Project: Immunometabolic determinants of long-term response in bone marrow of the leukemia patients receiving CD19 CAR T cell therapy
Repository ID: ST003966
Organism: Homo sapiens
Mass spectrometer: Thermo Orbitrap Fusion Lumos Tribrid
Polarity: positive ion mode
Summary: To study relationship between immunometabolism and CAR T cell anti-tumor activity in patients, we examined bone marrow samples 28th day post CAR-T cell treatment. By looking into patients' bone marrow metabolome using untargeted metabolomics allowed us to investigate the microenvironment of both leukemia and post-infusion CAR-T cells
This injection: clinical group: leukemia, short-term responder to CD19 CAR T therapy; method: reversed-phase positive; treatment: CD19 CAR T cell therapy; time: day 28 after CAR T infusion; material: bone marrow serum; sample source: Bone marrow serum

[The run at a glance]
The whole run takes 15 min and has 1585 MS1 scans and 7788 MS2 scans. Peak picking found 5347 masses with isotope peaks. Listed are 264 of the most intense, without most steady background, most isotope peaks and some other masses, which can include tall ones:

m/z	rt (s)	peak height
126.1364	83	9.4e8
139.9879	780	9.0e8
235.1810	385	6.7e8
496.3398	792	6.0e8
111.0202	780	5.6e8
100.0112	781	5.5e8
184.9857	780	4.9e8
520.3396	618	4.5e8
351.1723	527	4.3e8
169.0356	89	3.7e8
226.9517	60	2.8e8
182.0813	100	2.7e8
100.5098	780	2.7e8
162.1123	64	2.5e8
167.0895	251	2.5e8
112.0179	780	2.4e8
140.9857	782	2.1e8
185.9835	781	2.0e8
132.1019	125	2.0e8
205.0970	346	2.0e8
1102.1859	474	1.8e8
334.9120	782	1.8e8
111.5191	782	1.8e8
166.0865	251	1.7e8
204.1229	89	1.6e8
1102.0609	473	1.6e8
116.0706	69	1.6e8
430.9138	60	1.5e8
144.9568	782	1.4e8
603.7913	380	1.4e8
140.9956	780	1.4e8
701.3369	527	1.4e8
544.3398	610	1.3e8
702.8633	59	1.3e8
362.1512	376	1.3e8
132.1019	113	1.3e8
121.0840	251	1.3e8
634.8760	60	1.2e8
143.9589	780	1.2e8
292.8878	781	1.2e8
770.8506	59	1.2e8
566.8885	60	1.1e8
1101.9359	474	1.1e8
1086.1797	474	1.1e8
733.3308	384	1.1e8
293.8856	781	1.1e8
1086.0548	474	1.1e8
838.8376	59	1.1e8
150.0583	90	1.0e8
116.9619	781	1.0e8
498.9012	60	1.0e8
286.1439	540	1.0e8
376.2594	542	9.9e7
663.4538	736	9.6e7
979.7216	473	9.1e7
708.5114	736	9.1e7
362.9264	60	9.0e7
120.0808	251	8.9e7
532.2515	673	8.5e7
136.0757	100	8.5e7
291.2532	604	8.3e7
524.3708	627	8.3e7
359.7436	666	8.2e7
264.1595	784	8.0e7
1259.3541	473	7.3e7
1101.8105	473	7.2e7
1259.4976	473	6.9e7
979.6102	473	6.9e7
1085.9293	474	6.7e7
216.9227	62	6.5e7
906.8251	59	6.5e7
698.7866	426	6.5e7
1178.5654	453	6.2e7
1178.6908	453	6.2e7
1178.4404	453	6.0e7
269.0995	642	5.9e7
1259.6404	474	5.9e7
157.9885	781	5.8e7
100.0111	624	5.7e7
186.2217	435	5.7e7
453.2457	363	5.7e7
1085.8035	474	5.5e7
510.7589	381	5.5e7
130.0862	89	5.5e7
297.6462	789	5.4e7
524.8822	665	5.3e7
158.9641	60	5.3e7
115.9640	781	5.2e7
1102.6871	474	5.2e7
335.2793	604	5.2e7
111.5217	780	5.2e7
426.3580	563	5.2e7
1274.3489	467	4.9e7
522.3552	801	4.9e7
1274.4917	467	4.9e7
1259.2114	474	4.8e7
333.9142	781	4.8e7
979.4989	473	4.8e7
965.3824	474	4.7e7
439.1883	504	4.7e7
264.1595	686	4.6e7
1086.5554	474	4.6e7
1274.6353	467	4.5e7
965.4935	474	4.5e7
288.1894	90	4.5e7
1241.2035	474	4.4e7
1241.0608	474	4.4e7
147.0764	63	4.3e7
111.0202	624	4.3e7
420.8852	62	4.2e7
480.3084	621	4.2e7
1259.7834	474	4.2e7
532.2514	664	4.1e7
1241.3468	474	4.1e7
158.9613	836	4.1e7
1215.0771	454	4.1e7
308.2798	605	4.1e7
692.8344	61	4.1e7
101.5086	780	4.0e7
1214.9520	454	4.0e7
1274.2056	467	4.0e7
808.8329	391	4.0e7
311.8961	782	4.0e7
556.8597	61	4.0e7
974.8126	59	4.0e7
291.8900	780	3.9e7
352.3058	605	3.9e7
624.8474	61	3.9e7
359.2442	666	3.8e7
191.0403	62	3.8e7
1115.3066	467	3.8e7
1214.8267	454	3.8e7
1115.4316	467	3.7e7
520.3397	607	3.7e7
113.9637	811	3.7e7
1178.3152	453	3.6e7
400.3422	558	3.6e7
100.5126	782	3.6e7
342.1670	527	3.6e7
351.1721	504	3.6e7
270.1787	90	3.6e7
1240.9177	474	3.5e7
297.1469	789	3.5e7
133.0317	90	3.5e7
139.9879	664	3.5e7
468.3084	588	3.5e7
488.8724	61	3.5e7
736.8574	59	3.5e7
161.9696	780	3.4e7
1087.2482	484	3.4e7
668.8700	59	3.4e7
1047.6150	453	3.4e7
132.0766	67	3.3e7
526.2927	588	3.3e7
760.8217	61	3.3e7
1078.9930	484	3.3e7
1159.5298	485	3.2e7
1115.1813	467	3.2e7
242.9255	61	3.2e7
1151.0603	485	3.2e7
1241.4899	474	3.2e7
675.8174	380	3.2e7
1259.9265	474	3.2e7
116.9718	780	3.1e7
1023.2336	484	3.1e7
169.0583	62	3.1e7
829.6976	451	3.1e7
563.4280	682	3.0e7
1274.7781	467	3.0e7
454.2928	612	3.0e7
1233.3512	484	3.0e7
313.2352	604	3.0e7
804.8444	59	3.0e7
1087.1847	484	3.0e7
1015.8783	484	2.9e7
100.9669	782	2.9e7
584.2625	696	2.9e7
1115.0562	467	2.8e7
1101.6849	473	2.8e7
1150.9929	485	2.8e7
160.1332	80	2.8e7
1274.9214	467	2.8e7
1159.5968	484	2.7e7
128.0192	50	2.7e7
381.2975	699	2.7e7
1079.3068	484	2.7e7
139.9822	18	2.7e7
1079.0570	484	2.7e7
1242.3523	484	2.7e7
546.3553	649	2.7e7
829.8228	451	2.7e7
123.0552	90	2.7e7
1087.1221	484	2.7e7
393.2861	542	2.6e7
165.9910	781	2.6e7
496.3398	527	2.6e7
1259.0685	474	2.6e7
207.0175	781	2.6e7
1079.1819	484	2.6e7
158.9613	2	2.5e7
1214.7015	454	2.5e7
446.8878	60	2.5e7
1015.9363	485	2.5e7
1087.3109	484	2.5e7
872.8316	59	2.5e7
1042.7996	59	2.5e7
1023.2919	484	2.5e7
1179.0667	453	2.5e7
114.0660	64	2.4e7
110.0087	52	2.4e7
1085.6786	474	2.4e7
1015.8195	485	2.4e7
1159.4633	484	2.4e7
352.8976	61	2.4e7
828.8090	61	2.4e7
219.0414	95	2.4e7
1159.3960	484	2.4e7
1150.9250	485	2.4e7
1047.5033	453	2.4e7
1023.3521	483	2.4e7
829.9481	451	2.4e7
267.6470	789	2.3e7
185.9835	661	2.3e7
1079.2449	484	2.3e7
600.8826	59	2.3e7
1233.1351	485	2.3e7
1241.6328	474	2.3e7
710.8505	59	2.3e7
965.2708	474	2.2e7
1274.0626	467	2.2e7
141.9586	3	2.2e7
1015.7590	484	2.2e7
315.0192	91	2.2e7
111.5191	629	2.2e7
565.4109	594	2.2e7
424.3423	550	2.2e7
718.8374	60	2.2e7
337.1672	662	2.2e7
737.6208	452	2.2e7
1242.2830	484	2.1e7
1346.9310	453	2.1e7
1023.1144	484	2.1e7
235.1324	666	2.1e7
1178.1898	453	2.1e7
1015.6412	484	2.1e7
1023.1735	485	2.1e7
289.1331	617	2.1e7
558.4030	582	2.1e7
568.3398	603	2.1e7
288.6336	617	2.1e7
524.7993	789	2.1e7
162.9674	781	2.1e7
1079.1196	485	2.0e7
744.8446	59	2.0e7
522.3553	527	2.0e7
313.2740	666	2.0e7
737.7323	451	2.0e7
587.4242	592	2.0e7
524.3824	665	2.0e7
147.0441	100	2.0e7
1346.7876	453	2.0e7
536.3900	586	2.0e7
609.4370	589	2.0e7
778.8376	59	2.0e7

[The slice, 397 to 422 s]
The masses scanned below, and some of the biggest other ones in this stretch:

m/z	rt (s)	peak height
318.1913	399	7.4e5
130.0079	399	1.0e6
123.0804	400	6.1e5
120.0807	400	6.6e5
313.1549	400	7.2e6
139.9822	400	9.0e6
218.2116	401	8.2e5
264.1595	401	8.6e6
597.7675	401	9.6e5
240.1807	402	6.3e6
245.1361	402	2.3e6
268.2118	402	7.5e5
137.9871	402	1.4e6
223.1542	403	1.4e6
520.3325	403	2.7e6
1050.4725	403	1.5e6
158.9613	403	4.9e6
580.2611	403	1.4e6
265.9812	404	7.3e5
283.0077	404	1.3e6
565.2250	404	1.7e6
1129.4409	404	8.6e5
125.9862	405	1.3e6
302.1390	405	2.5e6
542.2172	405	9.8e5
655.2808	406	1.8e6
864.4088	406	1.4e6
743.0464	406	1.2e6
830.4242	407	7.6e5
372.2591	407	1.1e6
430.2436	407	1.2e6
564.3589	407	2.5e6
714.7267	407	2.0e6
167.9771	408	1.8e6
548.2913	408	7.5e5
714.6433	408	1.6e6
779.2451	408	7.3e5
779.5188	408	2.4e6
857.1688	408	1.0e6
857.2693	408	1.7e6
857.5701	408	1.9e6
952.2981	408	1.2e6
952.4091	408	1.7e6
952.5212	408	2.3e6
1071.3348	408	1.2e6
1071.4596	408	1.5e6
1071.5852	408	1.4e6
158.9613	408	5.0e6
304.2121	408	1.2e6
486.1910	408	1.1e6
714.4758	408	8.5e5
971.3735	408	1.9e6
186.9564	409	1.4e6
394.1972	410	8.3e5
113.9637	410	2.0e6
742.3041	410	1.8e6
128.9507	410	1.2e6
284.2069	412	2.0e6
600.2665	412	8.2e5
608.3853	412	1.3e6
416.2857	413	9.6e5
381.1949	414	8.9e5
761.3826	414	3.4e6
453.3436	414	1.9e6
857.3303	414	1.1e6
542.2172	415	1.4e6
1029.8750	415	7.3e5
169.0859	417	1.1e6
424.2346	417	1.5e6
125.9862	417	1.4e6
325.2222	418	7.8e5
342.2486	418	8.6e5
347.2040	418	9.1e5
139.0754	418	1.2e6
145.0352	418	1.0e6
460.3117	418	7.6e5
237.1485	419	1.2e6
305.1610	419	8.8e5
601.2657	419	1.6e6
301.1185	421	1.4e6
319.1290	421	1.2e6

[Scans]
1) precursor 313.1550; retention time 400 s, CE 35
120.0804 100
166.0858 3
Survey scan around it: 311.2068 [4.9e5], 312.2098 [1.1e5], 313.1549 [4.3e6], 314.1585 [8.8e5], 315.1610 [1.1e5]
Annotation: [M+H]+ of C18H20N2O3: Phe-Phe, NC(Cc1ccccc1)C(=O)NC(Cc1ccccc1)C(=O)O, or an isomer much like it. (p = 0.96).
Annotated peaks:
- m/z 120.0804 C8H10N+

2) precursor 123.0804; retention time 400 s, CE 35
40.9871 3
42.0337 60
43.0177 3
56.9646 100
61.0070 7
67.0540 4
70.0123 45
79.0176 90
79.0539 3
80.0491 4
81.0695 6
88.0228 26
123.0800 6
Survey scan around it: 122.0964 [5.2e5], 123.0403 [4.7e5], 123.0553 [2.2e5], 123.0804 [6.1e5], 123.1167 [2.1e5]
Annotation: Likely formula C8H10O ([M+H]+, ion C8H11O+). Some main peaks are unassigned, so the spectrum may be mixed. The spectrum may be mixed.

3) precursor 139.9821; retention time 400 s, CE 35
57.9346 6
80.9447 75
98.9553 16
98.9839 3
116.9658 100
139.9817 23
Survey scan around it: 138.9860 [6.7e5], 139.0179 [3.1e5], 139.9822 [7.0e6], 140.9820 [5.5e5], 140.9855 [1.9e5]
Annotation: Likely inorganic or metal-containing ion. (p = 0.80)

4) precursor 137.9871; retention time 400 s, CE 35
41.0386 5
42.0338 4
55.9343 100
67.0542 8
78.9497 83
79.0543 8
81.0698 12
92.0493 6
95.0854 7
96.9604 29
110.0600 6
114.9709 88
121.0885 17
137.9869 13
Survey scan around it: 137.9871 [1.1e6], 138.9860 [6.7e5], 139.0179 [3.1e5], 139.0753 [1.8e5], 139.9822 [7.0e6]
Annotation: Unknown.

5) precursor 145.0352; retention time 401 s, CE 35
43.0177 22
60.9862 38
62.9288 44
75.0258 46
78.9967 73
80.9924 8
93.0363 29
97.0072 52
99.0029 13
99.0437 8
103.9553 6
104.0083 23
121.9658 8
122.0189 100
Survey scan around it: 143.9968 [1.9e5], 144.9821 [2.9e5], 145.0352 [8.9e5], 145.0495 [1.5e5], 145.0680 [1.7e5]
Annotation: Fragments with one fitting formula: 99.0437 C5H7O2+, 43.0177 C2H3O+.

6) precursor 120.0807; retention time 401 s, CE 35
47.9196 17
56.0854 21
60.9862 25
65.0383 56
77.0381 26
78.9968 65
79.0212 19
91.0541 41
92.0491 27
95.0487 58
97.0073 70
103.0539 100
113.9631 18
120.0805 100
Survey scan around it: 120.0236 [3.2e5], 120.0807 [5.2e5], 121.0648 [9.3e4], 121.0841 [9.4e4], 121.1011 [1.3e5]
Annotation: Comes out with scan 1, which has this ion among its fragments, so it may be a piece formed before the scan. Going by this scan only: Best ion formula, uncertain: C8H10N+.

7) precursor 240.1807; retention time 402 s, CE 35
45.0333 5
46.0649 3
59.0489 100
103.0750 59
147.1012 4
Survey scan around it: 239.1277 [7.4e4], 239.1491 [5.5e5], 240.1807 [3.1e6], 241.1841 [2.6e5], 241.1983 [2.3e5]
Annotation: [M+NH4]+ of C10H22O5: Tetraglyme, COCCOCCOCCOCCOC, or an isomer much like it. (p = 0.98). Class: Organooxygen compounds.
Annotated peaks:
- m/z 45.0333 C2H5O+
- m/z 59.0489 C3H7O+
- m/z 103.0750 C5H11O2+
Candidates for C10H22O5 [M+NH4]+, with the chance of each:
- Tetraglyme, COCCOCCOCCOCCOC, p=0.49
- something else, p=0.51

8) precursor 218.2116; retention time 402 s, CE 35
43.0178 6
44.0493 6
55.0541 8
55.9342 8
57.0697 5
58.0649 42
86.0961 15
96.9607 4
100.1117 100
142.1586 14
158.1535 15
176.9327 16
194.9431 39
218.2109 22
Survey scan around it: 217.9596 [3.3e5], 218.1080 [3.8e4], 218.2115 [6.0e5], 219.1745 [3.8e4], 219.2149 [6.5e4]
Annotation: Likely formula C12H27NO2 ([M+H]+, ion C12H28NO2+). (p = 0.77).
Annotated peaks:
- m/z 43.0178 C2H3O+
- m/z 44.0493 C2H6N+
- m/z 55.0541 C4H7+
- m/z 57.0697 C4H9+
- m/z 58.0649 C3H8N+
- m/z 86.0961 C5H12N+
- m/z 100.1117 C6H14N+
- m/z 142.1586 C9H20N+
- m/z 158.1535 C9H20NO+
- m/z 218.2109 C12H28NO2+ (precursor)
Candidates for C12H27NO2 [M+H]+, with the chance of each:
- 4-[butyl(3-hydroxybutyl)amino]butan-2-ol, CCCCN(CCC(C)O)CCC(C)O, p=0.26
- something else, p=0.74

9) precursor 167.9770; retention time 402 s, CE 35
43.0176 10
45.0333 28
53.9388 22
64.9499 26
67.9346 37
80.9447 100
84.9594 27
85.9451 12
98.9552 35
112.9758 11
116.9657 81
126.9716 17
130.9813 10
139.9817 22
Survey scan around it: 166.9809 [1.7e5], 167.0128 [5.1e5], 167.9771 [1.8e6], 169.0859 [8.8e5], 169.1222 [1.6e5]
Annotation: Likely inorganic or metal-containing ion. (p = 0.80)

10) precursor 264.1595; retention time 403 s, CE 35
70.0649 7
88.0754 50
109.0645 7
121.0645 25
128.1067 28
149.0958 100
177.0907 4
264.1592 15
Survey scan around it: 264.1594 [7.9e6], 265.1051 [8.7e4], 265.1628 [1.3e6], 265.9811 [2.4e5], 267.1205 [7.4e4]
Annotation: Composition C15H22NO3+; not identified further. (p = 1.00).
Annotated peaks:
- m/z 70.0649 C4H8N+
- m/z 88.0754 C4H10NO+
- m/z 109.0645 C7H9O+
- m/z 121.0645 C8H9O+
- m/z 128.1067 C7H14NO+
- m/z 149.0958 C10H13O+
- m/z 264.1592 C15H22NO3+ (precursor)

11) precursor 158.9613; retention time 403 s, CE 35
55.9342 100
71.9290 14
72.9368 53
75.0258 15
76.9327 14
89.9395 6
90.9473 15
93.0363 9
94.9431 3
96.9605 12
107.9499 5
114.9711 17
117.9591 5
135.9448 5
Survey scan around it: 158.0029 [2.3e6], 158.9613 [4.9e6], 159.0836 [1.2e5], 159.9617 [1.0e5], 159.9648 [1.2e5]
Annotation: Likely salt cluster ion. (p = 0.80)

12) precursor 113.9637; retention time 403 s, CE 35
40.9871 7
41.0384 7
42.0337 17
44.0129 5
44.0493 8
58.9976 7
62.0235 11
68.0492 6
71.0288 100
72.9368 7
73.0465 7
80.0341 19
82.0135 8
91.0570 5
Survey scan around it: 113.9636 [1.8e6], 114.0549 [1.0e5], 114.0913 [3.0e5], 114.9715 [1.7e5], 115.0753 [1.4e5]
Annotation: Unknown.

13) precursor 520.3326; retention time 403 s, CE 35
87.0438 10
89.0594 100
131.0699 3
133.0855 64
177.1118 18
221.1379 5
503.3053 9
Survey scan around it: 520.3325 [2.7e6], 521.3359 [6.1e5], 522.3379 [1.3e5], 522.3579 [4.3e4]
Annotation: Level 2: undecaethylene glycol | C22H46O12 | [M+NH4]+ | OCCOCCOCCOCCOCCOCCOCCOCCOCCOCCOCCO.
Annotated peaks:
- m/z 87.0438 C4H7O2+
- m/z 89.0594 C4H9O2+ from *CCOCCO
- m/z 131.0699 C6H11O3+
- m/z 133.0855 C6H13O3+ from *CCOCCOCCO
- m/z 177.1118 C8H17O4+ from *CCOCCOCCOCCO
- m/z 221.1379 C10H21O5+ from *CCOCCOCCOCCOCCO
- m/z 503.3053 C22H47O12+

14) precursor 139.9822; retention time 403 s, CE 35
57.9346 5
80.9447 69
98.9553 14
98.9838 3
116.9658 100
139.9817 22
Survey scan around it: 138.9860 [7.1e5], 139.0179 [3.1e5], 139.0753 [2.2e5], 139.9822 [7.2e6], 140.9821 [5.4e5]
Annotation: Likely inorganic or metal-containing ion. (p = 0.80)

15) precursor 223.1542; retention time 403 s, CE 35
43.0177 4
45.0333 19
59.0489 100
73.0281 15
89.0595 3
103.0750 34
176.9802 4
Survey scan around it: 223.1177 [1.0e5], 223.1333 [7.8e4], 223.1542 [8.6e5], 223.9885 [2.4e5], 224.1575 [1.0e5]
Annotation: Appears at about the same time as scan 7, and the two masses fit one molecule, C10H22O5, as [M+NH4]+ there and [M+H]+ here. Likely Tetraglyme, COCCOCCOCCOCCOC (C10H22O5, [M+H]+). (p = 0.75). Class: Organooxygen compounds.
Annotated peaks:
- m/z 45.0333 C2H5O+
- m/z 59.0489 C3H7O+
- m/z 73.0281 C3H5O2+
- m/z 103.0750 C5H11O2+ from *CCOCCOC
Candidates for C10H22O5 [M+H]+, with the chance of each:
- Tetraglyme, COCCOCCOCCOCCOC, p=0.75
- something else, p=0.25

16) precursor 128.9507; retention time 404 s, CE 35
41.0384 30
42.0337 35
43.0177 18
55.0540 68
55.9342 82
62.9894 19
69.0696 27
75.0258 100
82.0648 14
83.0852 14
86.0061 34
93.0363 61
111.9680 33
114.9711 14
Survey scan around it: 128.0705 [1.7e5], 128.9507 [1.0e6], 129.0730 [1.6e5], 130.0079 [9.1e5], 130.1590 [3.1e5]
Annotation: No annotation.

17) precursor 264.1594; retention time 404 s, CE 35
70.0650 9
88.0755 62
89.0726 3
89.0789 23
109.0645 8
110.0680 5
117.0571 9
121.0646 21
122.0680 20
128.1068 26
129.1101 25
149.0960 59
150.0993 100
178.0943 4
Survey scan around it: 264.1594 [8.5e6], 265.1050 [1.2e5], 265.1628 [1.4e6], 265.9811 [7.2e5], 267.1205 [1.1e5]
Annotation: Likely formula C15H21NO3 ([M+H]+, ion C15H22NO3+). (p = 0.96).
Annotated peaks:
- m/z 70.0650 C4H8N+
- m/z 88.0755 C4H10NO+
- m/z 109.0645 C7H9O+
- m/z 121.0646 C8H9O+
- m/z 128.1068 C7H14NO+
- m/z 149.0960 C10H13O+
Candidates for C15H21NO3 [M+H]+, with the chance of each:
- 1-(4-methoxyphenyl)-2-methyl-2-morpholin-4-ylpropan-1-one, COc1ccc(C(=O)C(C)(C)N2CCOCC2)cc1, p=0.27
- 1-(3-methoxyphenyl)-2-methyl-2-morpholin-4-ylpropan-1-one, COc1cccc(C(=O)C(C)(C)N2CCOCC2)c1, p=0.05
- 2-(4-methoxyphenyl)-2-methyl-1-morpholin-4-ylpropan-1-one, COc1ccc(C(C)(C)C(=O)N2CCOCC2)cc1, p=0.04
- something else, p=0.64

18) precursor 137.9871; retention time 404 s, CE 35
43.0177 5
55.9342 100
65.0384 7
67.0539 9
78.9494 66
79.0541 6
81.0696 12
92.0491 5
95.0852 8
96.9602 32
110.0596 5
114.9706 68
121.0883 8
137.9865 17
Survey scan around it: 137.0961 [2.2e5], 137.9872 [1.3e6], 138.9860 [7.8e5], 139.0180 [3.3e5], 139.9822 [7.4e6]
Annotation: No confident match or formula.

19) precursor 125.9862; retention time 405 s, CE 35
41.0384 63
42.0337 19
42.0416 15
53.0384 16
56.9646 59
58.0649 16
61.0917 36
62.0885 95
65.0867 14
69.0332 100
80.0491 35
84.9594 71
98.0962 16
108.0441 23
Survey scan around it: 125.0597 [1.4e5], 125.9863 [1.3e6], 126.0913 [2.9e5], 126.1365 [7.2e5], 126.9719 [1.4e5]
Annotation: No annotation.

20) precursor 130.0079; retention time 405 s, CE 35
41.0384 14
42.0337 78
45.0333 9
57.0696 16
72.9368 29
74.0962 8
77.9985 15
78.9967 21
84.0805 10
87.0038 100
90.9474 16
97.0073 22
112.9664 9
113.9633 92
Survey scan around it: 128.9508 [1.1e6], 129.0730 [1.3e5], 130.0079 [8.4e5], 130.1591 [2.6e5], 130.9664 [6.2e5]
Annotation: Fragments with one fitting formula: 42.0337 C2H4N+.

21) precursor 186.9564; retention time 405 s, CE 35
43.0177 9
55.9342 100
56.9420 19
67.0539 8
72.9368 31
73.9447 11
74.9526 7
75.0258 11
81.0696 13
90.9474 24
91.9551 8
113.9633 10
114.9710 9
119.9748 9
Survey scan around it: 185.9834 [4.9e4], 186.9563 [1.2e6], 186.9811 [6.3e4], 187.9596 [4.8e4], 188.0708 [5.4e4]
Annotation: Likely inorganic or metal-containing ion. (p = 0.80)

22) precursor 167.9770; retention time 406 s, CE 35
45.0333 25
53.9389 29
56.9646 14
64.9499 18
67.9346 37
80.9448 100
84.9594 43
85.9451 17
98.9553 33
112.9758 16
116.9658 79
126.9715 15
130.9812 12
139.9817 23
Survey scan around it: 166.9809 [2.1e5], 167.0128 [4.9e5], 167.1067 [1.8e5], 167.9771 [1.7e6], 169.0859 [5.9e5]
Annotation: Likely inorganic or metal-containing ion. (p = 0.80)

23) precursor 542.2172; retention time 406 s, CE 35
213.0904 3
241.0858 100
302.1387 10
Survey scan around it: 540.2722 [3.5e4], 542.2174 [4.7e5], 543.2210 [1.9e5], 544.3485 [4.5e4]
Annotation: Best ion formula, uncertain: C32H32NO7+. (p = 0.50).
Annotated peaks:
- m/z 241.0858 C15H13O3+
- m/z 302.1387 C17H20NO4+

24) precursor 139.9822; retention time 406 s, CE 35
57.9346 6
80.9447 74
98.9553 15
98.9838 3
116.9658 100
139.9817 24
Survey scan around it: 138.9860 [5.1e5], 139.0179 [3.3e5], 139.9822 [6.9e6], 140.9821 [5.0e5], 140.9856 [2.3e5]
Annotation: Likely inorganic or metal-containing ion. (p = 0.80)

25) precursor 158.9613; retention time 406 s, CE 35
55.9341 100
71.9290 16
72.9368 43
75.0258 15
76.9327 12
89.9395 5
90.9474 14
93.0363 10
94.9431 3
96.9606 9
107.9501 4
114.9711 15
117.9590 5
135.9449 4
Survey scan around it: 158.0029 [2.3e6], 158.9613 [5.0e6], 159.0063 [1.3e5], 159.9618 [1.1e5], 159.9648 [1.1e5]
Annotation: Likely salt cluster ion. (p = 0.80)

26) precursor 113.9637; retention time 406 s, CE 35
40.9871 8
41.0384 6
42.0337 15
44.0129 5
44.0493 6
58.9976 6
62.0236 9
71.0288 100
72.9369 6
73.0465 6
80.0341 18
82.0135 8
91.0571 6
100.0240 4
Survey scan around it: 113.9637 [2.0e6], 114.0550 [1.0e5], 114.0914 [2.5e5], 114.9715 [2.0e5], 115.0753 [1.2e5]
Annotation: Not annotated.

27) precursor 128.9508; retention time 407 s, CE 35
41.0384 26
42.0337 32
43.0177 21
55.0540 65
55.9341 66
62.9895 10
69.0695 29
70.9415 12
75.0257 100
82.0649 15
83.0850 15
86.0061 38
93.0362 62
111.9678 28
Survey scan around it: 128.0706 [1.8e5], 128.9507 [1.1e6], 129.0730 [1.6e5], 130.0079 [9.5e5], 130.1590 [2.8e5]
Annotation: Best ion formula, uncertain: C2H3Cl2O2+. The call may need more than this one scan. Some main peaks are unassigned, so the spectrum may be mixed.

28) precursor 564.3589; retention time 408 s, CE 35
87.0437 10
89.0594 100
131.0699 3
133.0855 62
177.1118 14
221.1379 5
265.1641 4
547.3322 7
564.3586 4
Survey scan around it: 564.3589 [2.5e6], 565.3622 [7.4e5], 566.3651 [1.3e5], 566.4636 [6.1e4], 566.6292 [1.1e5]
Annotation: Neutral formula C24H50O13 ([M+NH4]+); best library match dodecaethylene glycol, SMILES OCCOCCOCCOCCOCCOCCOCCOCCOCCOCCOCCOCCO. Regioisomers cannot be ruled out by MS2.
Annotated peaks:
- m/z 87.0437 C4H7O2+
- m/z 89.0594 C4H9O2+ from *CCOCCO
- m/z 131.0699 C6H11O3+
- m/z 133.0855 C6H13O3+ from *CCOCCOCCO
- m/z 177.1118 C8H17O4+ from *CCOCCOCCOCCO
- m/z 221.1379 C10H21O5+ from *CCOCCOCCOCCOCCO
- m/z 265.1641 C12H25O6+ from *CCOCCOCCOCCOCCOCCO
- m/z 547.3322 C24H51O13+
- m/z 564.3586 C24H54NO13+ (precursor)

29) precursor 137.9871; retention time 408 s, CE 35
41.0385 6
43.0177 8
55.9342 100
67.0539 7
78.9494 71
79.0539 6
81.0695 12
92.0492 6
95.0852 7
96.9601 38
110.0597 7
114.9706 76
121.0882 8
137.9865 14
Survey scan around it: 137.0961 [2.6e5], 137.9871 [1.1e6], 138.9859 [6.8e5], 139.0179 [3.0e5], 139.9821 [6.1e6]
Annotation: Fragments with one fitting formula: 43.0177 C2H3O+.

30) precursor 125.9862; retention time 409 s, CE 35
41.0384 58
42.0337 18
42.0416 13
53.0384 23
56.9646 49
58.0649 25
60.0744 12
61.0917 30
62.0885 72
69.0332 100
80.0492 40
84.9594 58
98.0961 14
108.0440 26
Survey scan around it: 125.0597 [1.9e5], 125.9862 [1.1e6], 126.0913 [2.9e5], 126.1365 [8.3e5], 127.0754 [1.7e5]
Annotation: Unassigned. The spectrum may be mixed.

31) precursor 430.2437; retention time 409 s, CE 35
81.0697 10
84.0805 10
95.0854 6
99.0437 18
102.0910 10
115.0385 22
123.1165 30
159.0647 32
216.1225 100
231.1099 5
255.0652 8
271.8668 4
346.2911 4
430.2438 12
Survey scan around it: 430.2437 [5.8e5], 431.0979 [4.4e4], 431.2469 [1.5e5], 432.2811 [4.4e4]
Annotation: Likely COC(=O)CCC(=O)OCCN1C(C)(C)CC(OC(=O)CCC(=O)OC)CC1(C)C (C21H35NO8, [M+H]+). (p = 0.76).
Annotated peaks:
- m/z 81.0697 C6H9+
- m/z 84.0805 C5H10N+ tetrahydropyridinium (piperidine type)
- m/z 95.0854 C7H11+
- m/z 99.0437 C5H7O2+
- m/z 102.0910 C5H12NO+
- m/z 115.0385 C5H7O3+ from *C(=O)CCC(=O)OC
- m/z 123.1165 C9H15+
- m/z 159.0647 C7H11O4+ from *CCOC(=O)CCC(=O)OC
- m/z 216.1225 C10H18NO4+
- m/z 430.2438 C21H36NO8+ (precursor)
Candidates for C21H35NO8 [M+H]+, with the chance of each:
- COC(=O)CCC(=O)OCCN1C(C)(C)CC(OC(=O)CCC(=O)OC)CC1(C)C, p=0.76
- something else, p=0.24

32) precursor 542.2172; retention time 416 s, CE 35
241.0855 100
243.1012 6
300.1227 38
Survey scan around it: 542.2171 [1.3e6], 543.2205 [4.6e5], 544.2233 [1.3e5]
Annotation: Ranked ion formulas (unconfirmed): C32H32NO7+ 0.86. The first would be C32H31NO7 as [M+H]+. Under C32H32NO7+: peaks explained: 300.1227 C17H18NO4+, 243.1012 C15H15O3+, 241.0855 C15H13O3+.

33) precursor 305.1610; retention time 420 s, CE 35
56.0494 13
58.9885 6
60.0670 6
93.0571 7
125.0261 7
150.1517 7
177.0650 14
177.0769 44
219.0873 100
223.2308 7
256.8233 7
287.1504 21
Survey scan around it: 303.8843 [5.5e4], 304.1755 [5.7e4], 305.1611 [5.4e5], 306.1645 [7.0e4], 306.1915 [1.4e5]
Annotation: Likely formula C15H20N4O3 ([M+H]+, ion C15H21N4O3+). (p = 0.89).
Annotated peaks:
- m/z 56.0494 C3H6N+
- m/z 177.0650 C9H9N2O2+
- m/z 177.0769 C8H9N4O+
- m/z 219.0873 C10H11N4O2+
- m/z 287.1504 C15H19N4O2+
Candidates for C15H20N4O3 [M+H]+, with the chance of each:
- CCC(C(C)O)n1ncn(-c2ccc(NC(C)=O)cc2)c1=O, p=0.49
- something else, p=0.51

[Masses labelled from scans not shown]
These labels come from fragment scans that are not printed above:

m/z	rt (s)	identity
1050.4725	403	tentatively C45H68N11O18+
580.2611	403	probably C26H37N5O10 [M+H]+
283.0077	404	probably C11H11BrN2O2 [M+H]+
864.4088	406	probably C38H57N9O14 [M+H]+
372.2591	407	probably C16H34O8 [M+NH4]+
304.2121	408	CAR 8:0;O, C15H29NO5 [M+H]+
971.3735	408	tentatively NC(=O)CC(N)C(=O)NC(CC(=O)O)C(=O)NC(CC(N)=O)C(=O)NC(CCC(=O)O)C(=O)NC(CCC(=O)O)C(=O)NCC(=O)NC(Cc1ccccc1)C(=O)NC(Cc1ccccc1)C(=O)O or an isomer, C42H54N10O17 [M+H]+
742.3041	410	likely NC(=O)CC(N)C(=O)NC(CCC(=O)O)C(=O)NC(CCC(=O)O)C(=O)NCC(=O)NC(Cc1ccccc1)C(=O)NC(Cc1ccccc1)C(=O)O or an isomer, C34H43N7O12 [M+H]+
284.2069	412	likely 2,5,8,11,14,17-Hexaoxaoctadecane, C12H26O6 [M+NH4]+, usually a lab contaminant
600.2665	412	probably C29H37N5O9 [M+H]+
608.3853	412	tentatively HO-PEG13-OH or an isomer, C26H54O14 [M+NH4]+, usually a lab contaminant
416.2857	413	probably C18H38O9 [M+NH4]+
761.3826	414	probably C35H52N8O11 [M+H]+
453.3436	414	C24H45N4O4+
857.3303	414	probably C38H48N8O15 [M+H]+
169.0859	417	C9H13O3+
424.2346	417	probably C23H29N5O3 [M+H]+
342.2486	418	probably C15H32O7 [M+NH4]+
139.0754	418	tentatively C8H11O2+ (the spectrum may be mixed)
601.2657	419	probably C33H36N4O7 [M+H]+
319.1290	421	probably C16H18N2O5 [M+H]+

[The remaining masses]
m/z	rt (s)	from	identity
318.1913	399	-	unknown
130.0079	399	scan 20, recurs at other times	unknown (perhaps background, or a peak's tail)
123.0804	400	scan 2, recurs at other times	probably C8H10O [M+H]+ (the spectrum may be mixed) (perhaps background, or a peak's tail)
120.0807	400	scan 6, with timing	C8H10N+, probably an in-source fragment of the molecule that gives 313.1549 (Phe-Phe or an isomer)
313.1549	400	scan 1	Phe-Phe or an isomer, C18H20N2O3 [M+H]+
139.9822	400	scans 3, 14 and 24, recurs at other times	probably an inorganic or metal-containing ion (perhaps background, or a peak's tail)
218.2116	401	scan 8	probably C12H27NO2 [M+H]+
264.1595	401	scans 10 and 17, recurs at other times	probably C15H21NO3 [M+H]+ (perhaps background, or a peak's tail)
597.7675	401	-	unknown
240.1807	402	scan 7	Tetraglyme or an isomer, C10H22O5 [M+NH4]+, usually a lab contaminant
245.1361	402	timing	probably [M+Na]+ of the molecule that gives 240.1807 (Tetraglyme or an isomer), usually a lab contaminant
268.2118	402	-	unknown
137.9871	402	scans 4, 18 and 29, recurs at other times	unknown (perhaps background, or a peak's tail)
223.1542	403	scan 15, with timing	probably [M+H]+ of the molecule that gives 240.1807 (Tetraglyme or an isomer), usually a lab contaminant
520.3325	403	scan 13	putatively undecaethylene glycol, C22H46O12 [M+NH4]+, usually a lab contaminant
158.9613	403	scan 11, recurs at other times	probably a salt cluster ion (perhaps background, or a peak's tail)
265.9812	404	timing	probably [M+H-NH3]+ of the molecule that gives 283.0077 (C11H11BrN2O2)
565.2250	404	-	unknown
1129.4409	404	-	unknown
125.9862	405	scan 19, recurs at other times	unknown (perhaps background, or a peak's tail)
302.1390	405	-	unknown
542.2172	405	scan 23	tentatively C32H32NO7+
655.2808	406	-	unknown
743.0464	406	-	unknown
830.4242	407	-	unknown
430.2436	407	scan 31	likely COC(=O)CCC(=O)OCCN1C(C)(C)CC(OC(=O)CCC(=O)OC)CC1(C)C, C21H35NO8 [M+H]+, usually a lab contaminant
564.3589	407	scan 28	putatively dodecaethylene glycol, C24H50O13 [M+NH4]+, usually a lab contaminant
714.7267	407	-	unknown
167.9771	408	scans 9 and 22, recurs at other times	probably an inorganic or metal-containing ion (perhaps background, or a peak's tail)
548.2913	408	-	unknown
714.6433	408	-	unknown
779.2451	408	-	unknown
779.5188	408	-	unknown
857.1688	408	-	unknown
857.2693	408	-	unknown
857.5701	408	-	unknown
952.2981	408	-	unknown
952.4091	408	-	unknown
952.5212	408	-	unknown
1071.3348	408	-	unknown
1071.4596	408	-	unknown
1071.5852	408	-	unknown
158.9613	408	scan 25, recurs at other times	probably a salt cluster ion (perhaps background, or a peak's tail)
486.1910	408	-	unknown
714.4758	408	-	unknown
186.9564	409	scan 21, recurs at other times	probably an inorganic or metal-containing ion (perhaps background, or a peak's tail)
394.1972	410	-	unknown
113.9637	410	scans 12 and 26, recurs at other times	unknown (perhaps background, or a peak's tail)
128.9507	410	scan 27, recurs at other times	tentatively C2H3Cl2O2+ (the spectrum may be mixed) (perhaps background, or a peak's tail)
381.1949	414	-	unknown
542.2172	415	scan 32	unknown
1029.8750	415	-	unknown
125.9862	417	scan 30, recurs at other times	unknown (perhaps background, or a peak's tail)
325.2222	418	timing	probably [M+H]+ of the molecule that gives 342.2486 (C15H32O7)
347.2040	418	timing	probably [M+Na]+ of the molecule that gives 342.2486 (C15H32O7)
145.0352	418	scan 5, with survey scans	probably an isotope peak of 143.0396
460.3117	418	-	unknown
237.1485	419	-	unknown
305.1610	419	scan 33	probably C15H20N4O3 [M+H]+
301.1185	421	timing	probably [M+H-H2O]+ of the molecule that gives 319.1290 (C16H18N2O5)

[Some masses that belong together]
- At 400 s, 2 masses probably come from one molecule, Phe-Phe or an isomer (C18H20N2O3): 313.1549 [M+H]+ and 120.0807 fragment.
- At 402 s, 3 masses probably come from one molecule, Tetraglyme or an isomer (C10H22O5), usually a lab contaminant: 240.1807 [M+NH4]+, 223.1542 [M+H]+ and 245.1361 [M+Na]+.
- At 404 s, 2 masses probably come from one molecule, C11H11BrN2O2: 283.0077 [M+H]+ and 265.9812 [M+H-NH3]+.
- At 418 s, 3 masses probably come from one molecule, C15H32O7: 342.2486 [M+NH4]+, 325.2222 [M+H]+ and 347.2040 [M+Na]+.
- At 421 s, 2 masses probably come from one molecule, C16H18N2O5: 319.1290 [M+H]+ and 301.1185 [M+H-H2O]+.